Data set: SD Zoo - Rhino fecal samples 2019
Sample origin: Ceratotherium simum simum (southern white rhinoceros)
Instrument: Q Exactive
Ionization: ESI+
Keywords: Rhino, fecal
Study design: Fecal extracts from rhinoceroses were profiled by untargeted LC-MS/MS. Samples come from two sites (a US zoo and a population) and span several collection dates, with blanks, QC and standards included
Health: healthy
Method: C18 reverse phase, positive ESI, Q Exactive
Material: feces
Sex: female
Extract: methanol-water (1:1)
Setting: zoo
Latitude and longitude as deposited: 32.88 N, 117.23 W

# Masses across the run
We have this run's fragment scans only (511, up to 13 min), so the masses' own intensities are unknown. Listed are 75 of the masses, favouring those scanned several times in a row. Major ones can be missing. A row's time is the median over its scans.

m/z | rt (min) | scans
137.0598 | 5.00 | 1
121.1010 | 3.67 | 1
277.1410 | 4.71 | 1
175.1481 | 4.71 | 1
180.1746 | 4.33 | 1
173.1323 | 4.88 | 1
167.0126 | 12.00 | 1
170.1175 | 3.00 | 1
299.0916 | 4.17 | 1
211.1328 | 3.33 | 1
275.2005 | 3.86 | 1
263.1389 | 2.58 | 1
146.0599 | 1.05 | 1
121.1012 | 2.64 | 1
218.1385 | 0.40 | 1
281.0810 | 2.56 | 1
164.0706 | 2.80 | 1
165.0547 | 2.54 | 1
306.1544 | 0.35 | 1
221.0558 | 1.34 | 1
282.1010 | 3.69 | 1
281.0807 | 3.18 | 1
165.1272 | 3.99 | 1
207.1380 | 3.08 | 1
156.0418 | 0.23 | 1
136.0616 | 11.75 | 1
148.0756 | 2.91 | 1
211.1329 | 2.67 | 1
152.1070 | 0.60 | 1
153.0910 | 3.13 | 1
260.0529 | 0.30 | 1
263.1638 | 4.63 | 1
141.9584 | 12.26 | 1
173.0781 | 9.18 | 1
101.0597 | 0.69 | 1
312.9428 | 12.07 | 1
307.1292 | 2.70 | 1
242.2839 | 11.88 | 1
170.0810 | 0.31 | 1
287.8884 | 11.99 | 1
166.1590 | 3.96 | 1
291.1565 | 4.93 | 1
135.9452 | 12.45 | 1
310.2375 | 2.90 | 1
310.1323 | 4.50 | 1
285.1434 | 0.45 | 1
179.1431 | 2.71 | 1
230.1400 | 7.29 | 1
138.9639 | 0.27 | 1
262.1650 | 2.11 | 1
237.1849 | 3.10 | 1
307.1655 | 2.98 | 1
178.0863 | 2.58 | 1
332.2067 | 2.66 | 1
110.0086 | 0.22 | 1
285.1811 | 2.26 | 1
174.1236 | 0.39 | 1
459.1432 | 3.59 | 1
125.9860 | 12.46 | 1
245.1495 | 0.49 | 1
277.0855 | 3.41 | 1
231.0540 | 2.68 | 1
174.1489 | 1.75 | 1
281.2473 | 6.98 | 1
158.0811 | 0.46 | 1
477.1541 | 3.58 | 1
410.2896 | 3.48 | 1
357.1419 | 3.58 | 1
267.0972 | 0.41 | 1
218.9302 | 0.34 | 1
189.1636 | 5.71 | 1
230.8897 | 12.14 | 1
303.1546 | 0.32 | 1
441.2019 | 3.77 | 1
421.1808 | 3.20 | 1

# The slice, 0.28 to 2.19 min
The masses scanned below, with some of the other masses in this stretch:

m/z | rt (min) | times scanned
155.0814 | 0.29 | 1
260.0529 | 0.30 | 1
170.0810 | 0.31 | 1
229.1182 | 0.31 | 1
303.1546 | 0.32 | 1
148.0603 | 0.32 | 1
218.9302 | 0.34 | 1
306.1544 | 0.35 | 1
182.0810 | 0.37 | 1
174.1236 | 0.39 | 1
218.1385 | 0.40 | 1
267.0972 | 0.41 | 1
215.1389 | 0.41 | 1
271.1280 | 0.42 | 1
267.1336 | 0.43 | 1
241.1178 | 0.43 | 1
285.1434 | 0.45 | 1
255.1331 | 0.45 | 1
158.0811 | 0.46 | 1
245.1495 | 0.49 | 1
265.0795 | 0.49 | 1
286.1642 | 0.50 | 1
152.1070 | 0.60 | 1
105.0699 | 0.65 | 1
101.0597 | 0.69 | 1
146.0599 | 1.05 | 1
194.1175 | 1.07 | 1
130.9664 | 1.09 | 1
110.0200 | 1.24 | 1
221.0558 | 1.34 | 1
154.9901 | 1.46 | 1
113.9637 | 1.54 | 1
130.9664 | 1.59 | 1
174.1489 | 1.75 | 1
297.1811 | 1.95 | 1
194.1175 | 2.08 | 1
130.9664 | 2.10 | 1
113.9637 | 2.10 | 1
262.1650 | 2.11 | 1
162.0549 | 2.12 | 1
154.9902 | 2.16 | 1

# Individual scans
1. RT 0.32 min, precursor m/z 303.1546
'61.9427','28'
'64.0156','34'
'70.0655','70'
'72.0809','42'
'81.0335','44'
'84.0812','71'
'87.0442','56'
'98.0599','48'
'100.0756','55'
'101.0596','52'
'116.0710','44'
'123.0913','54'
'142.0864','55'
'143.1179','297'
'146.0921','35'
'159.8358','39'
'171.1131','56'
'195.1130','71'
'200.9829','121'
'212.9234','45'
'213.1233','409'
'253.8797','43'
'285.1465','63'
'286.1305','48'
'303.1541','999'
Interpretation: Composition C13H23N2O6+; not identified further.
Peak formulas, by exact mass: 70.0655 = C4H8N+; 72.0809 = C4H10N+; 81.0335 = C5H5O+; 84.0812 = C5H10N+; 87.0442 = C4H7O2+; 98.0599 = C5H8NO+; 100.0756 = C5H10NO+; 101.0596 = C5H9O2+; 116.0710 = C5H10NO2+; 123.0913 = C7H11N2+; 142.0864 = C7H12NO2+; 143.1179 = C7H15N2O+; 171.1131 = C8H15N2O2+; 195.1130 = C10H15N2O2+; 213.1233 = C10H17N2O3+ loss of C3H6O3; 303.1541 = precursor

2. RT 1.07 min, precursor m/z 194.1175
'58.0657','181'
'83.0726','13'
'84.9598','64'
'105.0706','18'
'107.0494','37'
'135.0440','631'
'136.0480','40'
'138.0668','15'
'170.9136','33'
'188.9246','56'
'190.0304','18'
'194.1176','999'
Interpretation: [M]+ of C11H16NO2; best candidate, uncertain: (4-carboxyphenyl)methyl-trimethylazanium, C[N+](C)(C)Cc1ccc(C(=O)O)cc1.
Candidates for C11H16NO2 [M]+, with the chance of each: (4-carboxyphenyl)methyl-trimethylazanium, C[N+](C)(C)Cc1ccc(C(=O)O)cc1: 56%; (3-carboxyphenyl)methyl-trimethylazanium, C[N+](C)(C)Cc1cccc(C(=O)O)c1: 6%; not listed: 38%
Peak formulas, by exact mass: 58.0657 = C3H8N+; 107.0494 = C7H7O+ loss of C4H9NO; 135.0440 = C8H7O2+ loss of C3H9N; 194.1176 = precursor

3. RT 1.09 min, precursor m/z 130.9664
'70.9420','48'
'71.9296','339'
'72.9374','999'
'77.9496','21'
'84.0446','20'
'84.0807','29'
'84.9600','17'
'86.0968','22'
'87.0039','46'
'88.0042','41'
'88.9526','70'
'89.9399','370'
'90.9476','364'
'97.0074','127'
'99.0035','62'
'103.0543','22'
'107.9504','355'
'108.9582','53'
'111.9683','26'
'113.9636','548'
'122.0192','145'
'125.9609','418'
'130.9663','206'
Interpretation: Reads as inorganic or metal-containing ion.

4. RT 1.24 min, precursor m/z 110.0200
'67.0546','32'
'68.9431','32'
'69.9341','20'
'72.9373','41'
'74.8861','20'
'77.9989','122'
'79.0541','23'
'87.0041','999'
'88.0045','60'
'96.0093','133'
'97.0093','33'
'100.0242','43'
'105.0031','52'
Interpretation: Reads as inorganic or metal-containing ion.

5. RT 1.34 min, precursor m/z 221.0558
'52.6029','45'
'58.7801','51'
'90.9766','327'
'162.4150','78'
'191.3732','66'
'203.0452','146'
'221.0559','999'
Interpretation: Ion formula probably C10H9N2O4+. This scan alone may not settle the call.

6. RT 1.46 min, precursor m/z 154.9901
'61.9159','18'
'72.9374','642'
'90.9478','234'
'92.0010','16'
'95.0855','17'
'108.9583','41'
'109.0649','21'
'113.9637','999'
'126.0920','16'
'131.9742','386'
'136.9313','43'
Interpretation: Reads as inorganic or metal-containing ion.

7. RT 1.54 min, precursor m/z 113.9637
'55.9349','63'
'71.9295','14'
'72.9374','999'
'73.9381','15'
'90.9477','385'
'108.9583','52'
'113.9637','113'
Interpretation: Reads as inorganic or metal-containing ion.

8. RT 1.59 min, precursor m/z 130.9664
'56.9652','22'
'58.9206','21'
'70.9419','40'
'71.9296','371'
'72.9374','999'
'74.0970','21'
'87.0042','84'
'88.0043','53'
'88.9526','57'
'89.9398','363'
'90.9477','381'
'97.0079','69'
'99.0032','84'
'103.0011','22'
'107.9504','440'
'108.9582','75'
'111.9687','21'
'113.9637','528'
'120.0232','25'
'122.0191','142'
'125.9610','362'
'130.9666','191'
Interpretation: Reads as inorganic or metal-containing ion.

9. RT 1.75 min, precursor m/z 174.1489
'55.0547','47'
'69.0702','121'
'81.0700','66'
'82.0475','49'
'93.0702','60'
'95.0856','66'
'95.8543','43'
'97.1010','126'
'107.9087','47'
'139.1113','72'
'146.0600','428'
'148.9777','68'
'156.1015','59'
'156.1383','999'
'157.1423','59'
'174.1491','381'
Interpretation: [M+H]+ of C9H19NO2; best candidate, uncertain: 9-aminononanoic acid, NCCCCCCCCC(=O)O.
Candidates for C9H19NO2 [M+H]+, with the chance of each: 9-aminononanoic acid, NCCCCCCCCC(=O)O: 65%; not listed: 35%
Peak formulas, by exact mass: 55.0547 = C4H7+; 69.0702 = C5H9+; 81.0700 = C6H9+; 93.0702 = C7H9+; 95.0856 = C7H11+; 97.1010 = C7H13+ loss of C2H7NO2; 139.1113 = C9H15O+ loss of H2O + NH3; 156.1383 = C9H18NO+ loss of H2O; 174.1491 = precursor

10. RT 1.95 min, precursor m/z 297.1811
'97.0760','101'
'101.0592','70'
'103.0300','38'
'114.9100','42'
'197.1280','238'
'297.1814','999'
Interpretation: C15H25N2O4+; most likely C15H24N2O4 as [M+H]+. No structure assigned. This scan alone may not settle the call.
Peak formulas, by exact mass: 97.0760 = C5H9N2+; 101.0592 = C5H9O2+; 197.1280 = C10H17N2O2+; 297.1814 = precursor

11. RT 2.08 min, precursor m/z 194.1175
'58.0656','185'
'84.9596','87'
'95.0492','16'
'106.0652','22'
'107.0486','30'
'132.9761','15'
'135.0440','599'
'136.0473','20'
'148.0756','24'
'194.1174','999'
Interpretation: [M]+ of C11H16NO2; best candidate, uncertain: (4-carboxyphenyl)methyl-trimethylazanium, C[N+](C)(C)Cc1ccc(C(=O)O)cc1.
Candidates for C11H16NO2 [M]+, with the chance of each: (4-carboxyphenyl)methyl-trimethylazanium, C[N+](C)(C)Cc1ccc(C(=O)O)cc1: 57%; (3-carboxyphenyl)methyl-trimethylazanium, C[N+](C)(C)Cc1cccc(C(=O)O)c1: 6%; not listed: 37%
Peak formulas, by exact mass: 58.0656 = C3H8N+; 107.0486 = C7H7O+ loss of C4H9NO; 135.0440 = C8H7O2+ loss of C3H9N; 148.0756 = C9H10NO+ loss of C2H6O; 194.1174 = precursor

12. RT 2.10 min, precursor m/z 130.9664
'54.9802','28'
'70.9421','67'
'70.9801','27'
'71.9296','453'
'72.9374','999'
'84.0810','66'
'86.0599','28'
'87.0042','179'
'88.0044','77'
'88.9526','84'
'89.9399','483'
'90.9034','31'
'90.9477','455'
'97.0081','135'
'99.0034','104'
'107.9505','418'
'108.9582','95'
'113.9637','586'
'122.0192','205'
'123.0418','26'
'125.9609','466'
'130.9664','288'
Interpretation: Likely iron adduct ion: FeC2H5NO2+.

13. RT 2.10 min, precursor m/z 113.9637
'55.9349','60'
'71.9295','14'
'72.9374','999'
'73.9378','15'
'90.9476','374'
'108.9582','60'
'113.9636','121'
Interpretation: Reads as inorganic or metal-containing ion.

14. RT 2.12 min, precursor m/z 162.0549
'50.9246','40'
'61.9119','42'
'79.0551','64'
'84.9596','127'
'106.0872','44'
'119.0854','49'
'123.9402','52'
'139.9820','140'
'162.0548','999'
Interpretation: Composition C9H8NO2+; not identified further. This scan alone may not settle the call.

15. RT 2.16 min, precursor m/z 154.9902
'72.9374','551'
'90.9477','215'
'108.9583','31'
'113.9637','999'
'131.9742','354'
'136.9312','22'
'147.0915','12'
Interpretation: Reads as inorganic or metal-containing ion.

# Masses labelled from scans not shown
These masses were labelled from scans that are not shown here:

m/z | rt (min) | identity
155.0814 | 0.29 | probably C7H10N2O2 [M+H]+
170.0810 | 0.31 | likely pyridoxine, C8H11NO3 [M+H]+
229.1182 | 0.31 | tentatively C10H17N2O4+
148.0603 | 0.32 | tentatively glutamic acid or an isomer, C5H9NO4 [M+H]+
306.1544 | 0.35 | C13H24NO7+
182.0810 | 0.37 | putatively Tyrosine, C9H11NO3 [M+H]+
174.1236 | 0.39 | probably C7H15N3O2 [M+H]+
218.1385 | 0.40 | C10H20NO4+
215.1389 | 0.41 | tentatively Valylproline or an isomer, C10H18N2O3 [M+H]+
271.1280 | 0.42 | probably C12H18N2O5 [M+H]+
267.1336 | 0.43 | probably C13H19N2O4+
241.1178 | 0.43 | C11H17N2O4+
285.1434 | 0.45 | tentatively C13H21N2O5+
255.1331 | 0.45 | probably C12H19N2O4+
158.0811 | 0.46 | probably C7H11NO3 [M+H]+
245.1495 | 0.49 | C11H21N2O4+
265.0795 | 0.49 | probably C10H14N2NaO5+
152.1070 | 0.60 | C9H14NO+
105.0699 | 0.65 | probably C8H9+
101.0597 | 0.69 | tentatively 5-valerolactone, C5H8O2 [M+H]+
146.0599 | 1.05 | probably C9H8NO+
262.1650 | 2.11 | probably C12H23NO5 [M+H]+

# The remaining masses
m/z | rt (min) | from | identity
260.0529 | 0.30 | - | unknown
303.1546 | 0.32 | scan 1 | C13H23N2O6+
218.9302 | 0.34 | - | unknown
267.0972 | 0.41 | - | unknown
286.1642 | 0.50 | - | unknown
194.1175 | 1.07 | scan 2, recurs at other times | tentatively (4-carboxyphenyl)methyl-trimethylazanium, C11H16NO2 [M]+, usually a lab contaminant (perhaps background, or a peak's tail)
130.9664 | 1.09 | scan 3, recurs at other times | probably an inorganic or metal-containing ion (perhaps background, or a peak's tail)
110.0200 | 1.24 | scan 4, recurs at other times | probably an inorganic or metal-containing ion (perhaps background, or a peak's tail)
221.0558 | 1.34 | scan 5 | tentatively C10H9N2O4+
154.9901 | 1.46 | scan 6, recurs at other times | probably an inorganic or metal-containing ion (perhaps background, or a peak's tail)
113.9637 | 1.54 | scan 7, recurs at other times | probably an inorganic or metal-containing ion (perhaps background, or a peak's tail)
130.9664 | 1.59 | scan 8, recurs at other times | probably an inorganic or metal-containing ion (perhaps background, or a peak's tail)
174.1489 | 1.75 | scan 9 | tentatively 9-aminononanoic acid, C9H19NO2 [M+H]+
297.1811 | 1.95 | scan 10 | probably C15H24N2O4 [M+H]+
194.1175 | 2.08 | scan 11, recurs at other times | tentatively (4-carboxyphenyl)methyl-trimethylazanium, C11H16NO2 [M]+, usually a lab contaminant (perhaps background, or a peak's tail)
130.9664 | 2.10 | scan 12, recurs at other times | probably an iron adduct ion (perhaps background, or a peak's tail)
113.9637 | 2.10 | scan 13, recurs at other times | probably an inorganic or metal-containing ion (perhaps background, or a peak's tail)
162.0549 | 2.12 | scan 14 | probably C9H8NO2+
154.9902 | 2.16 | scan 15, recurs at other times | probably an inorganic or metal-containing ion (perhaps background, or a peak's tail)